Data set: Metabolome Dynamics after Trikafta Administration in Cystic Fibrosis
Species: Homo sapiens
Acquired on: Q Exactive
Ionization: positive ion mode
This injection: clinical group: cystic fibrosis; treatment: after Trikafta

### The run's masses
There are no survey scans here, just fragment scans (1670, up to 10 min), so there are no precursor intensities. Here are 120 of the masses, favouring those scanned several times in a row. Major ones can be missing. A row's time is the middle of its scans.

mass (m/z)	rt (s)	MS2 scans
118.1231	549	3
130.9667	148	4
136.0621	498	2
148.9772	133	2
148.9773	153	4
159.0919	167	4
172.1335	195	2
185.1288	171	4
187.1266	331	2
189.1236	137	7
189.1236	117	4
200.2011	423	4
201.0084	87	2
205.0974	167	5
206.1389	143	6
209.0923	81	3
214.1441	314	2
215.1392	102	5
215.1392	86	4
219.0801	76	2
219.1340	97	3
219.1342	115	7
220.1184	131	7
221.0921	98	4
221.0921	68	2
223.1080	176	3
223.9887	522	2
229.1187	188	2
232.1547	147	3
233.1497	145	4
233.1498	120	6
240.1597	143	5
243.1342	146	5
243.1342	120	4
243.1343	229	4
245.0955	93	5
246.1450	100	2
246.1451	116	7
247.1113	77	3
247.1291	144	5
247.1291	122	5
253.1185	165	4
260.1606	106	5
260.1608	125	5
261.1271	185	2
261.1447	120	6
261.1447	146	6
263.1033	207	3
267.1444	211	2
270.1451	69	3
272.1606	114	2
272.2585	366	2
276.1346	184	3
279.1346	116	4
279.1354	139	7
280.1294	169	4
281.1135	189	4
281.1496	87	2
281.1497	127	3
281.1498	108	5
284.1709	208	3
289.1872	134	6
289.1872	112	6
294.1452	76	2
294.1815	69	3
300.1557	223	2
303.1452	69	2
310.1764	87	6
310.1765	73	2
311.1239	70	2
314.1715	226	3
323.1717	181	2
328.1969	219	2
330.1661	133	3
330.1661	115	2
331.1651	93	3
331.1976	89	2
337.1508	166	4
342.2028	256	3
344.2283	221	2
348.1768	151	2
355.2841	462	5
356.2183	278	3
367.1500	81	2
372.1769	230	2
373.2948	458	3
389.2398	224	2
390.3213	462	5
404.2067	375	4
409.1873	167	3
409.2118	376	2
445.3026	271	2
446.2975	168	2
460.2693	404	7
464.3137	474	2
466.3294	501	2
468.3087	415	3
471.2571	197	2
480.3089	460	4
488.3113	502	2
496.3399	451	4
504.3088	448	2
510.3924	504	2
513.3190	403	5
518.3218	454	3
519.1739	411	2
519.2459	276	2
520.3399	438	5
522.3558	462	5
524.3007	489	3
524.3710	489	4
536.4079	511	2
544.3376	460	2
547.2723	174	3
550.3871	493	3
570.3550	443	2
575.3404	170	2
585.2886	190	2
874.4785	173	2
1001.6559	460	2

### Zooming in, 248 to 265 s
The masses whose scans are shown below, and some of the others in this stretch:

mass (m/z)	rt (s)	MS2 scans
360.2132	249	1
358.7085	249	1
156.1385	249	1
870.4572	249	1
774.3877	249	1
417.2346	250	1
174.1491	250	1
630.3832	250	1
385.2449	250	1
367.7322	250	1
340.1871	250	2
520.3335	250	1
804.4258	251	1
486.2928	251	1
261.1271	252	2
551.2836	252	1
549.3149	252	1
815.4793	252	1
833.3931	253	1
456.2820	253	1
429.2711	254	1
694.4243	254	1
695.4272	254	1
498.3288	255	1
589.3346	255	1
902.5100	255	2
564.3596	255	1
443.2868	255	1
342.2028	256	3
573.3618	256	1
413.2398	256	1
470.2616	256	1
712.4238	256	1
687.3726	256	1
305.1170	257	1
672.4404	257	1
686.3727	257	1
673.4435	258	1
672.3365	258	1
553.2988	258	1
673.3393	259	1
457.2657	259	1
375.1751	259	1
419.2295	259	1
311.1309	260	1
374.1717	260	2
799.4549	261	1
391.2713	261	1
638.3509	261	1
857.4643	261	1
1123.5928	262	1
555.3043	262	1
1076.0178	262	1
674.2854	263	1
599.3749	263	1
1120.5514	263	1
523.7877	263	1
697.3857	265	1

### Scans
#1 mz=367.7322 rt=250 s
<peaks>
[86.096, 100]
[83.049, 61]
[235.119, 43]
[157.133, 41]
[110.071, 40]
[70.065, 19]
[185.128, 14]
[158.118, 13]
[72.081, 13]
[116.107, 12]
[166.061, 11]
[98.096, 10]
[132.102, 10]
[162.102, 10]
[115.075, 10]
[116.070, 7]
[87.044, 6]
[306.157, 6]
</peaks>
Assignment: Low-mass fragments fit 162.102 C9H12N3+, 158.118 C8H16NO2+, 157.133 C8H17N2O+, 132.102 C6H14NO2+, 116.107 C6H14NO+, 116.070 C5H10NO2+, 115.075 C6H11O2+, 110.071 C5H8N3+, 98.096 C6H12N+, 87.044 C4H7O2+, 86.096 C5H12N+, 83.049 C5H7O+, 72.081 C4H10N+, 70.065 C4H8N+. Commonly read as 110.071 (histidine immonium), 86.096 (leucine or isoleucine immonium), 70.065 (proline immonium), though other structures fit. No confident formula. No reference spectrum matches.

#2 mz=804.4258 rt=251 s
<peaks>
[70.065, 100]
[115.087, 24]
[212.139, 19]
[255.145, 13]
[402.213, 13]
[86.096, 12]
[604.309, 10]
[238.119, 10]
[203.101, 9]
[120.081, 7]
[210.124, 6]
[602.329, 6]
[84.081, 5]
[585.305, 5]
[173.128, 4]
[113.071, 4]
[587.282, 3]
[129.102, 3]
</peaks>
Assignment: C37H58N9O11+; most likely C37H57N9O11 as [M+H]+. No structure assigned. Estimated probability 0.82. Class: Carboxylic acids and derivatives.
Assigned peaks:
  70.065 C4H8N+
  84.081 C5H10N+
  86.096 C5H12N+
  113.071 C5H9N2O+
  115.087 C5H11N2O+
  120.081 C8H10N+
  173.128 C8H17N2O2+
  210.124 C10H16N3O2+
  212.139 C10H18N3O2+
  238.119 C11H16N3O3+
  604.309 C28H42N7O8+

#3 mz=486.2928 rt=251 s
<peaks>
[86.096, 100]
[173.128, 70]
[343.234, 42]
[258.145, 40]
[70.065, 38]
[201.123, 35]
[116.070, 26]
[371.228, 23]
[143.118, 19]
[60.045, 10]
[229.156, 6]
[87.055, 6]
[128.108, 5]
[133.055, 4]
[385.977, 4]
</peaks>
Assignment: Tentative composition C22H40N5O7+. Another ion of the same compound would help confirm this. Estimated probability 0.67.
Assigned peaks:
  60.045 C2H6NO+
  70.065 C4H8N+
  86.096 C5H12N+
  87.055 C3H7N2O+
  116.070 C5H10NO2+
  128.108 C7H14NO+
  143.118 C7H15N2O+
  173.128 C8H17N2O2+
  201.123 C9H17N2O3+
  258.145 C11H20N3O4+
  343.234 C16H31N4O4+
  371.228 C17H31N4O5+

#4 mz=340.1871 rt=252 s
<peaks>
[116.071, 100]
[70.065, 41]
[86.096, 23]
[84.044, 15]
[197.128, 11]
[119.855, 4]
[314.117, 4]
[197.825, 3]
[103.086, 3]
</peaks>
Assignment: [M+H]+ of C16H25N3O5; a weak lead is CCC(C)C(NC(=O)C1CCC(=O)N1)C(=O)N1CCCC1C(=O)O or something close to it. Estimated probability 0.60.
Assigned peaks:
  70.065 C4H8N+
  84.044 C4H6NO+
  86.096 C5H12N+
  116.071 C5H10NO2+
  197.128 C10H17N2O2+

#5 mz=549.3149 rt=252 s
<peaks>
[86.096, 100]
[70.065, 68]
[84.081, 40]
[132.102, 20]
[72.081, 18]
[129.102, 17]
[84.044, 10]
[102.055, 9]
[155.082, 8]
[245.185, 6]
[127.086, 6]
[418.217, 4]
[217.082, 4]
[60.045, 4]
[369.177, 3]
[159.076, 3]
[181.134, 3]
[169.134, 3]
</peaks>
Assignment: Low-mass fragments fit 155.082 C7H11N2O2+, 132.102 C6H14NO2+, 129.102 C6H13N2O+, 102.055 C4H8NO2+, 86.096 C5H12N+, 84.081 C5H10N+, 84.044 C4H6NO+, 72.081 C4H10N+, 70.065 C4H8N+. Commonly read as 86.096 (leucine or isoleucine immonium), 84.081 (lysine or pipecolate immonium), 70.065 (proline immonium), though other structures fit. No confident formula. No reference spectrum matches.

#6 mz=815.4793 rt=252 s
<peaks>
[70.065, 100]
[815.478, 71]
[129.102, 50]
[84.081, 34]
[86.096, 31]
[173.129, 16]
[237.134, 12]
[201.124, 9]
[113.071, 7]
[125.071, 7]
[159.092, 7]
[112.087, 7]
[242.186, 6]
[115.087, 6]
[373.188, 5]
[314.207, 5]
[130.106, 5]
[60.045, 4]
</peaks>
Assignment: Low-mass fragments fit 173.129 C8H17N2O2+, 159.092 C10H11N2+, 129.102 C6H13N2O+, 125.071 C6H9N2O+, 115.087 C5H11N2O+, 113.071 C5H9N2O+, 112.087 C5H10N3+, 86.096 C5H12N+, 84.081 C5H10N+, 70.065 C4H8N+. Commonly read as 86.096 (leucine or isoleucine immonium), 84.081 (lysine or pipecolate immonium), 70.065 (proline immonium), though other structures fit. No confident formula. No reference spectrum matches.

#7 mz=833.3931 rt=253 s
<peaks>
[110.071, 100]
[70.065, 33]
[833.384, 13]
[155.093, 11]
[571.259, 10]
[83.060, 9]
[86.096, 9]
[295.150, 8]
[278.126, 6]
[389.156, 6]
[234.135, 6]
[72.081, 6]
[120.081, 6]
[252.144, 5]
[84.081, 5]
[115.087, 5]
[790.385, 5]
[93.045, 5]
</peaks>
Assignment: C40H53N10O10+; most likely C40H52N10O10 as [M+H]+. No structure assigned. Estimated probability 0.88.
Chance of each structure for C40H52N10O10 [M+H]+:
  NC(=O)NCCCC(NC(=O)C(N)Cc1cnc[nH]1)C(=O)NC(CCC(=O)O)C(=O)NC(Cc1ccccc1)C(=O)N1CCCC1C(=O)NC(Cc1ccccc1)C(=O)O (in silico) 20%
  not listed 80%
Assigned peaks:
  70.065 C4H8N+
  72.081 C4H10N+
  83.060 C4H7N2+
  84.081 C5H10N+
  86.096 C5H12N+
  93.045 C5H5N2+
  110.071 C5H8N3+
  115.087 C5H11N2O+
  120.081 C8H10N+
  155.093 C6H11N4O+
  234.135 C11H16N5O+
  252.144 C10H22NO6+
  278.126 C12H16N5O3+
  790.385 C39H52N9O9+ (HNCO lost)

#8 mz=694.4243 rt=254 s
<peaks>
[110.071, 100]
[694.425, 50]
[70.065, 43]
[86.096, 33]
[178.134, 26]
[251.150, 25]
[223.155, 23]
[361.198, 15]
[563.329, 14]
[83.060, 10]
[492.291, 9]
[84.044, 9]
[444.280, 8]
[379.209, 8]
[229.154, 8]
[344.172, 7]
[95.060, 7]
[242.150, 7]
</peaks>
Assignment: C32H56N9O8+; most likely C32H55N9O8 as [M+H]+. No structure assigned. Estimated probability 0.90.
Assigned peaks:
  70.065 C4H8N+
  83.060 C4H7N2+
  84.044 C4H6NO+
  86.096 C5H12N+
  95.060 C5H7N2+
  110.071 C5H8N3+
  178.134 C10H16N3+
  223.155 C11H19N4O+
  229.154 C11H21N2O3+
  242.150 C11H20N3O3+
  379.209 C17H27N6O4+
  492.291 C23H38N7O5+
  563.329 C26H43N8O6+
  694.425 C32H56N9O8+ precursor

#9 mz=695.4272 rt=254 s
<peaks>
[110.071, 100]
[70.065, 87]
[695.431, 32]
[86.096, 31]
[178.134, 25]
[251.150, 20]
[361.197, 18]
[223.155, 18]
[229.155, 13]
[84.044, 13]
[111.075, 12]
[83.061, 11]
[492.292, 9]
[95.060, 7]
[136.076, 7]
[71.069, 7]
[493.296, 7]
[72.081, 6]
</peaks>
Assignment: C32H56N9O8+; most likely C32H55N9O8 as [M+H]+. No structure assigned. The selected precursor is its M+1 isotope peak. Estimated probability 0.80.

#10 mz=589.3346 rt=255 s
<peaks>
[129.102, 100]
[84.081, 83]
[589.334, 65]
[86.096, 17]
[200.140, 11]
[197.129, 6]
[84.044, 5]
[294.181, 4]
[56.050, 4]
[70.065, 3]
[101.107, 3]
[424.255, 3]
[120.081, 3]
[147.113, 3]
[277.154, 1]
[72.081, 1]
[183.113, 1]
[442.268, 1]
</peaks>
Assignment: Low-mass fragments fit 129.102 C6H13N2O+, 86.096 C5H12N+, 84.081 C5H10N+. Commonly read as 86.096 (leucine or isoleucine immonium), 84.081 (lysine or pipecolate immonium), though other structures fit. Candidate ion formulas, none certain: C29H45N6O7+, score 0.21. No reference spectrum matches.

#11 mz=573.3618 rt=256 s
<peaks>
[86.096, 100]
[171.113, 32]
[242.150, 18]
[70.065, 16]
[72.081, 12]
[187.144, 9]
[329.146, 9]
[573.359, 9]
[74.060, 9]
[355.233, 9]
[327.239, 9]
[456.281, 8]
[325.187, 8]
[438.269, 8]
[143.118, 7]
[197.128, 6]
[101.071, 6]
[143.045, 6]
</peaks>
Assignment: Tentative composition C26H49N6O8+. Estimated probability 0.56.
Chance of each structure for C26H48N6O8 [M+H]+:
  CCC(C)C(N)C(=O)NCC(=O)NC(C)C(=O)NC(C(=O)NC(C(=O)NC(CO)C(=O)O)C(C)CC)C(C)CC (in silico) 5%
  CCC(C)C(NC(=O)C(N)CC(C)C)C(=O)NC(C(=O)NC(C(=O)NC(CCC(N)=O)C(=O)O)C(C)O)C(C)C 5%
  not listed 90%
Assigned peaks:
  70.065 C4H8N+
  72.081 C4H10N+
  74.060 C3H8NO+
  86.096 C5H12N+
  101.071 C4H9N2O+
  143.045 C5H7N2O3+
  143.118 C7H15N2O+
  171.113 C8H15N2O2+
  187.144 C9H19N2O2+
  197.128 C10H17N2O2+
  242.150 C11H20N3O3+
  327.239 C16H31N4O3+
  329.146 C13H21N4O6+
  456.281 C21H38N5O6+
  573.359 C26H49N6O8+ precursor

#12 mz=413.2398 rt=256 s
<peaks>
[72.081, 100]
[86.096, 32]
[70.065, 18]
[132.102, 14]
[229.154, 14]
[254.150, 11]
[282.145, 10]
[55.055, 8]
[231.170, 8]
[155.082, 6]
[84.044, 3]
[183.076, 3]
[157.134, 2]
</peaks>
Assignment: C19H33N4O6+; most likely C19H32N4O6 as [M+H]+. No structure assigned. Estimated probability 0.82.
Assigned peaks:
  55.055 C4H7+
  70.065 C4H8N+
  72.081 C4H10N+
  86.096 C5H12N+
  132.102 C6H14NO2+
  155.082 C7H11N2O2+
  229.154 C11H21N2O3+
  231.170 C11H23N2O3+
  254.150 C12H20N3O3+
  282.145 C13H20N3O4+

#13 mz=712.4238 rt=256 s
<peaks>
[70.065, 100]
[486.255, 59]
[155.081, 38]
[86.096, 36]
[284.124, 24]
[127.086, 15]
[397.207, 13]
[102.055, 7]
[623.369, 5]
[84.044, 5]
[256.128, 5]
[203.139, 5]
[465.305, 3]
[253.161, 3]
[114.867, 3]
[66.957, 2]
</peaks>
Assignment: Tentative composition C33H58N7O10+. Estimated probability 0.50.
Assigned peaks:
  70.065 C4H8N+
  84.044 C4H6NO+
  86.096 C5H12N+
  102.055 C4H8NO2+
  127.086 C6H11N2O+
  155.081 C7H11N2O2+
  203.139 C9H19N2O3+
  284.124 C12H18N3O5+
  486.255 C21H36N5O8+

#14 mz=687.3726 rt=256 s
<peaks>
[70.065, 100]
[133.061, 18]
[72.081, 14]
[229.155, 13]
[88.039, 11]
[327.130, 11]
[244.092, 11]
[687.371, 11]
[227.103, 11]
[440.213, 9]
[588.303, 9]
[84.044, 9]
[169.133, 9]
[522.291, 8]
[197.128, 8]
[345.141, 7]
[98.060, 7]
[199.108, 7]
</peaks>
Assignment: C30H52N7O11+; most likely C30H51N7O11 as [M+H]+. No structure assigned. The selected precursor is its M+1 isotope peak. Estimated probability 0.82.

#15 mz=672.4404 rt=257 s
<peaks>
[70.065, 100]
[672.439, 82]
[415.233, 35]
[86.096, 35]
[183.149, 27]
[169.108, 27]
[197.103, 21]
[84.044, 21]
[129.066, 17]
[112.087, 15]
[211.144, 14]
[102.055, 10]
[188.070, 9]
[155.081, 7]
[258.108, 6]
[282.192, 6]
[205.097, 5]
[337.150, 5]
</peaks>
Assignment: Tentative composition C30H58N9O8+. Estimated probability 0.66.
Assigned peaks:
  70.065 C4H8N+
  84.044 C4H6NO+
  86.096 C5H12N+
  102.055 C4H8NO2+
  112.087 C5H10N3+
  129.066 C5H9N2O2+
  155.081 C7H11N2O2+
  169.108 C7H13N4O+
  183.149 C10H19N2O+
  188.070 C11H10NO2+
  197.103 C8H13N4O2+
  205.097 C11H13N2O2+
  211.144 C11H19N2O2+
  258.108 C10H16N3O5+
  337.150 C15H21N4O5+
  415.233 C21H35O8+
  672.439 C30H58N9O8+ precursor

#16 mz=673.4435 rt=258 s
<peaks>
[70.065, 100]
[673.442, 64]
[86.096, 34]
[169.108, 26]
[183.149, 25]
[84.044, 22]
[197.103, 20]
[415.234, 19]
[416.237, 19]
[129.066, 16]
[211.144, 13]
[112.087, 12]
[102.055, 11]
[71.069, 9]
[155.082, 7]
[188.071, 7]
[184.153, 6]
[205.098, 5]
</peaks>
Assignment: Low-mass fragments fit 169.108 C7H13N4O+, 155.082 C7H11N2O2+, 129.066 C5H9N2O2+, 112.087 C5H10N3+, 102.055 C4H8NO2+, 86.096 C5H12N+, 84.044 C4H6NO+, 70.065 C4H8N+. Commonly read as 86.096 (leucine or isoleucine immonium), 84.044 (glutamate or glutamine fragment), 70.065 (proline immonium), though other structures fit. Candidate ion formulas, none certain: C39H57N6O4+, score 0.18. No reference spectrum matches.

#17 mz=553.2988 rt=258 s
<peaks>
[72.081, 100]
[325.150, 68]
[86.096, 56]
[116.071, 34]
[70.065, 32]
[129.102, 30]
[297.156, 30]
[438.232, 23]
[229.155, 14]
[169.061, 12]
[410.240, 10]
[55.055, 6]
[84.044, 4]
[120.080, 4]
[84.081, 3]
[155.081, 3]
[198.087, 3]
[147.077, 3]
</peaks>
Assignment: C25H41N6O8+; most likely C25H40N6O8 as [M+H]+. No structure assigned. Estimated probability 0.86. Class: Polypeptides.
Chance of each structure for C25H40N6O8 [M+H]+:
  CC(C)CC(NC(=O)C(NC(=O)CNC(=O)CNC(=O)C1CCC(=O)N1)C(C)C)C(=O)N1CCCC1C(=O)O (in silico) 7%
  CCC(C)C(NC(=O)C(NC(=O)CNC(=O)CNC(=O)C1CCC(=O)N1)C(C)C)C(=O)N1CCCC1C(=O)O (in silico) 5%
  not listed 88%
Assigned peaks:
  55.055 C4H7+
  70.065 C4H8N+
  72.081 C4H10N+
  84.044 C4H6NO+
  86.096 C5H12N+
  116.071 C5H10NO2+
  120.080 C8H10N+
  129.102 C6H13N2O+
  169.061 C7H9N2O3+
  229.155 C11H21N2O3+
  325.150 C14H21N4O5+
  410.240 C19H32N5O5+

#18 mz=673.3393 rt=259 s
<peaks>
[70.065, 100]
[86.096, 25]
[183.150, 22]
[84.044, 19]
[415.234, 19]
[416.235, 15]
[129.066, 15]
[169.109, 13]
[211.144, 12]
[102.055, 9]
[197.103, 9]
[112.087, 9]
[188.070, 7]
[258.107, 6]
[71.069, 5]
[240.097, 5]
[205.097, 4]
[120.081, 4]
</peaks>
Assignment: C32H46N7O9+; most likely C32H45N7O9 as [M+H]+. No structure assigned. The selected precursor is its M+1 isotope peak. Estimated probability 0.84.

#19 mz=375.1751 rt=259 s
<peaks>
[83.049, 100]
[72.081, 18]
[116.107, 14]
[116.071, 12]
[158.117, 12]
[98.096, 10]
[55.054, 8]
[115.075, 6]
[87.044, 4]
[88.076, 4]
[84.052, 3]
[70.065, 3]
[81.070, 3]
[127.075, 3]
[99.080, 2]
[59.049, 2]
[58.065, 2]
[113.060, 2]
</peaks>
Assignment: [M+H]+ of C19H23N3O5; a weak lead is O=C1CCC(C(=O)NC(Cc2ccccc2)C(=O)N2CCCC2C(=O)O)N1 or something close to it. The selected precursor is its M+1 isotope peak. Estimated probability 0.53.

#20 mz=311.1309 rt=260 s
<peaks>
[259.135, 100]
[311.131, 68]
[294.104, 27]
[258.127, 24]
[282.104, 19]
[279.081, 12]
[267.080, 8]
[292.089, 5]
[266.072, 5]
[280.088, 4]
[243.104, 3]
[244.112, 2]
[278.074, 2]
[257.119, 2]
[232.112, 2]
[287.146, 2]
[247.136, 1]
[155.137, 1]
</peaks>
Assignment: [M+H]+ of C19H19ClN2, probably Desloratadine, Clc1ccc2c(c1)CCc1cccnc1C2=C1CCNCC1. Estimated probability 0.81. Class: Benzazepines.
Chance of each structure for C19H19ClN2 [M+H]+:
  Desloratadine, Clc1ccc2c(c1)CCc1cccnc1C2=C1CCNCC1 81%
  Clc1ccc2c(c1)CCc1ccncc1C2=C1CCNCC1 4%
  not listed 15%
Assigned peaks:
  259.135 C19H17N+•
  279.081 C18H14ClN+•
  280.088 C18H15ClN+ (CH5N lost)
  282.104 C18H17ClN+ (CH3N lost)
  294.104 C19H17ClN+ (NH3 lost)
  311.131 C19H20ClN2+ precursor

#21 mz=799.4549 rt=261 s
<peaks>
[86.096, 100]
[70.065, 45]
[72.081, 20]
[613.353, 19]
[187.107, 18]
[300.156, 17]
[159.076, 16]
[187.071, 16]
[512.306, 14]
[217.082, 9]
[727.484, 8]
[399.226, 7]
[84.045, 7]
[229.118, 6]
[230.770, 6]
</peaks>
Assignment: C36H63N8O12+; most likely C36H62N8O12 as [M+H]+. No structure assigned. Estimated probability 0.86.
Assigned peaks:
  70.065 C4H8N+
  72.081 C4H10N+
  84.045 C4H6NO+
  86.096 C5H12N+
  159.076 C6H11N2O3+
  187.071 C7H11N2O4+
  187.107 C8H15N2O3+
  229.118 C10H17N2O4+
  399.226 C19H27N8O2+

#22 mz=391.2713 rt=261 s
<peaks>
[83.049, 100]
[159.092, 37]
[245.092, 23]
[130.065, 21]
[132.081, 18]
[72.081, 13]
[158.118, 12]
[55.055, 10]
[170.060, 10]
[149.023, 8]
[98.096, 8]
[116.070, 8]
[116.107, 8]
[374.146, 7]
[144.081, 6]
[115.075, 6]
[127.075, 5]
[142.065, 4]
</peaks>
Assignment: Low-mass fragments fit 159.092 C10H11N2+, 158.118 C8H16NO2+, 144.081 C10H10N+, 132.081 C9H10N+, 130.065 C9H8N+, 116.107 C6H14NO+, 116.070 C5H10NO2+, 115.075 C6H11O2+, 98.096 C6H12N+, 83.049 C5H7O+, 72.081 C4H10N+, 55.055 C4H7+. Commonly read as 159.092 (tryptophan immonium), 130.065 (indole methylene), though other structures fit. Candidate ion formulas, none certain: C21H35N4O3+, score 0.12. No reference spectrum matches.

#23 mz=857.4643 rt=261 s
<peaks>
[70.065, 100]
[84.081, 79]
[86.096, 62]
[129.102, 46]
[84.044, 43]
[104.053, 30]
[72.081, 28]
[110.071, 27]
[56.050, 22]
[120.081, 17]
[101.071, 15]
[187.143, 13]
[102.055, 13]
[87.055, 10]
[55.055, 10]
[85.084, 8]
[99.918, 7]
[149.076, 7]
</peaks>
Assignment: Composition C38H65N8O14+; not identified further. A better scan would help confirm this. Estimated probability 0.93.
Assigned peaks:
  55.055 C4H7+
  56.050 C3H6N+
  70.065 C4H8N+
  72.081 C4H10N+
  84.044 C4H6NO+
  84.081 C5H10N+
  86.096 C5H12N+
  87.055 C3H7N2O+
  101.071 C4H9N2O+
  102.055 C4H8NO2+
  110.071 C5H8N3+
  120.081 C8H10N+
  129.102 C6H13N2O+
  187.143 C9H19N2O2+

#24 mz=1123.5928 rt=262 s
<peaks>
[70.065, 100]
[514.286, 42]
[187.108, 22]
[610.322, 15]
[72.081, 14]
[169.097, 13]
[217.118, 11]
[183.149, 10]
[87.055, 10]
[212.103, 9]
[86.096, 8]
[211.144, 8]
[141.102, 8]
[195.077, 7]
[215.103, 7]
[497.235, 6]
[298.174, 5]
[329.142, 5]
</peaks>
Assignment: Low-mass fragments fit 141.102 C7H13N2O+, 87.055 C3H7N2O+, 86.096 C5H12N+, 72.081 C4H10N+, 70.065 C4H8N+. Commonly read as 70.065 (proline immonium), though other structures fit. No confident formula. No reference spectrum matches.

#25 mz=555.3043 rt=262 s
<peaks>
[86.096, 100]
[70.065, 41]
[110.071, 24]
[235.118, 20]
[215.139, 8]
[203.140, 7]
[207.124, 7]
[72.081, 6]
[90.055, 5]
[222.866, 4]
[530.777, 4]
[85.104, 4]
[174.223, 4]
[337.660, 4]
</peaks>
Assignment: Low-mass fragments fit 110.071 C5H8N3+, 86.096 C5H12N+, 72.081 C4H10N+, 70.065 C4H8N+. Commonly read as 110.071 (histidine immonium), 86.096 (leucine or isoleucine immonium), 70.065 (proline immonium), though other structures fit. No confident formula. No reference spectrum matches.

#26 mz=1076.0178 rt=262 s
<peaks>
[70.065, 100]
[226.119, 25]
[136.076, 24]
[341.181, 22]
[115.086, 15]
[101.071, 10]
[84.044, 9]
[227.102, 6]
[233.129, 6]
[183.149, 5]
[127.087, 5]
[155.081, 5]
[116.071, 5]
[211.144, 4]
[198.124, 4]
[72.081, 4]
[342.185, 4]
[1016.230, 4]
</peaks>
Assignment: Low-mass fragments fit 155.081 C7H11N2O2+, 136.076 C8H10NO+, 127.087 C6H11N2O+, 115.086 C5H11N2O+, 101.071 C4H9N2O+, 84.044 C4H6NO+, 70.065 C4H8N+. Commonly read as 136.076 (tyrosine immonium), 70.065 (proline immonium), though other structures fit. No confident formula. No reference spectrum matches.

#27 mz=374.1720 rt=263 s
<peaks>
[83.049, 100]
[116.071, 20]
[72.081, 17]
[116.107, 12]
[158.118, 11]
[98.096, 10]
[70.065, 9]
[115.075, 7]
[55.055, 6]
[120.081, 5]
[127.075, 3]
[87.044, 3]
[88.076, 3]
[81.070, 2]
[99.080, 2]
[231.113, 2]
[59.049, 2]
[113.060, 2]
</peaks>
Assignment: [M+H]+ of C19H23N3O5; a weak lead is O=C1CCC(C(=O)NC(Cc2ccccc2)C(=O)N2CCCC2C(=O)O)N1 or something close to it. A better scan would help confirm this. Estimated probability 0.52.
Assigned peaks:
  55.055 C4H7+
  70.065 C4H8N+
  72.081 C4H10N+
  83.049 C5H7O+
  98.096 C6H12N+
  115.075 C6H11O2+
  116.071 C5H10NO2+
  116.107 C6H14NO+
  120.081 C8H10N+
  158.118 C8H16NO2+

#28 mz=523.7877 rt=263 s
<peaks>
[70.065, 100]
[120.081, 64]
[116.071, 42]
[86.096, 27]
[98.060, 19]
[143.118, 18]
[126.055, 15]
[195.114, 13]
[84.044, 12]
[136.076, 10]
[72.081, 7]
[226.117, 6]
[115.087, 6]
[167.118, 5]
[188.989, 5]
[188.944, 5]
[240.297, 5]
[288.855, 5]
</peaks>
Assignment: Low-mass fragments fit 167.118 C9H15N2O+, 143.118 C7H15N2O+, 136.076 C8H10NO+, 126.055 C6H8NO2+, 120.081 C8H10N+, 116.071 C5H10NO2+, 115.087 C5H11N2O+, 98.060 C5H8NO+, 86.096 C5H12N+, 84.044 C4H6NO+, 72.081 C4H10N+, 70.065 C4H8N+. Commonly read as 120.081 (phenylalanine immonium), 86.096 (leucine or isoleucine immonium), 70.065 (proline immonium), though other structures fit. No confident formula. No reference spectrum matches.

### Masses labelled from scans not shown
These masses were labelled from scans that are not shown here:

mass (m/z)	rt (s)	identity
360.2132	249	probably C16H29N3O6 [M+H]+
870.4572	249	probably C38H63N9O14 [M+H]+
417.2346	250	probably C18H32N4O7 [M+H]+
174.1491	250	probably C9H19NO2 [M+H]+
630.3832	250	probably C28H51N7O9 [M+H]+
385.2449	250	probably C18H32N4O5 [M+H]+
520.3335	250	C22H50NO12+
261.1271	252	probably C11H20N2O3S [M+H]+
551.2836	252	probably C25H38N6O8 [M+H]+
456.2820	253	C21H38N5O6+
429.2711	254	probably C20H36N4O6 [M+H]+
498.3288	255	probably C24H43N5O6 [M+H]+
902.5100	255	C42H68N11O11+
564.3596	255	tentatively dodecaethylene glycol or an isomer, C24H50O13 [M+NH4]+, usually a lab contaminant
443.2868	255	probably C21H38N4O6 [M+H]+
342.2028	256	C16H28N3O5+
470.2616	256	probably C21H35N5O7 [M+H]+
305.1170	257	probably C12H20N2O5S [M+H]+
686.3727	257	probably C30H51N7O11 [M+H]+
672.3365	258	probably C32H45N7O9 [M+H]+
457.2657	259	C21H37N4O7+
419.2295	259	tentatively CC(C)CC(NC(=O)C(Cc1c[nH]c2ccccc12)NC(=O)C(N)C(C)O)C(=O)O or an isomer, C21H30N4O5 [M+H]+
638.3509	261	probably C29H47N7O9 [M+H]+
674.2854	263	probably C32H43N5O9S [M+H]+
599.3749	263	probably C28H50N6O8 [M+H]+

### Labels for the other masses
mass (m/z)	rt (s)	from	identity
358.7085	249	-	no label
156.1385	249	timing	probably [M+H-H2O]+ of the molecule that gives 174.1491 (C9H19NO2)
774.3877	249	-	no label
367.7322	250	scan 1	no label
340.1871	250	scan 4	tentatively CCC(C)C(NC(=O)C1CCC(=O)N1)C(=O)N1CCCC1C(=O)O or an isomer, C16H25N3O5 [M+H]+
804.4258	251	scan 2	probably C37H57N9O11 [M+H]+
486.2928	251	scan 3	tentatively C22H40N5O7+
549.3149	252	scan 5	no label
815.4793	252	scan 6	no label
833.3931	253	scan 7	probably C40H52N10O10 [M+H]+
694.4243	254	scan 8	probably C32H55N9O8 [M+H]+
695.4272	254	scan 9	perhaps an isotope peak of C32H56N9O8+
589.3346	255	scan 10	no label
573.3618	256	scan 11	tentatively C26H49N6O8+
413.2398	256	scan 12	probably C19H32N4O6 [M+H]+
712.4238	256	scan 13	tentatively C33H58N7O10+
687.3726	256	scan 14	perhaps an isotope peak of C30H52N7O11+
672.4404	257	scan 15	tentatively C30H58N9O8+
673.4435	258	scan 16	no label
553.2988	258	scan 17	probably C25H40N6O8 [M+H]+
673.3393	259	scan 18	perhaps an isotope peak of C32H46N7O9+
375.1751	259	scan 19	perhaps an isotope peak of C19H24N3O5+
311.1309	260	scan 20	likely Desloratadine, C19H19ClN2 [M+H]+
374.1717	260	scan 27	tentatively O=C1CCC(C(=O)NC(Cc2ccccc2)C(=O)N2CCCC2C(=O)O)N1 or an isomer, C19H23N3O5 [M+H]+
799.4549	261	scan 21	probably C36H62N8O12 [M+H]+
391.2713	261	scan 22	no label
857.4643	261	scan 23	probably C38H65N8O14+
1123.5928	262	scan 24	no label
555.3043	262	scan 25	no label
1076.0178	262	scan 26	no label
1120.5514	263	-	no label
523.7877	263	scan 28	no label
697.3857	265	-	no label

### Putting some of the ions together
- At 250 s, 2 masses probably come from one molecule, C9H19NO2: 174.1491 [M+H]+ and 156.1385 [M+H-H2O]+.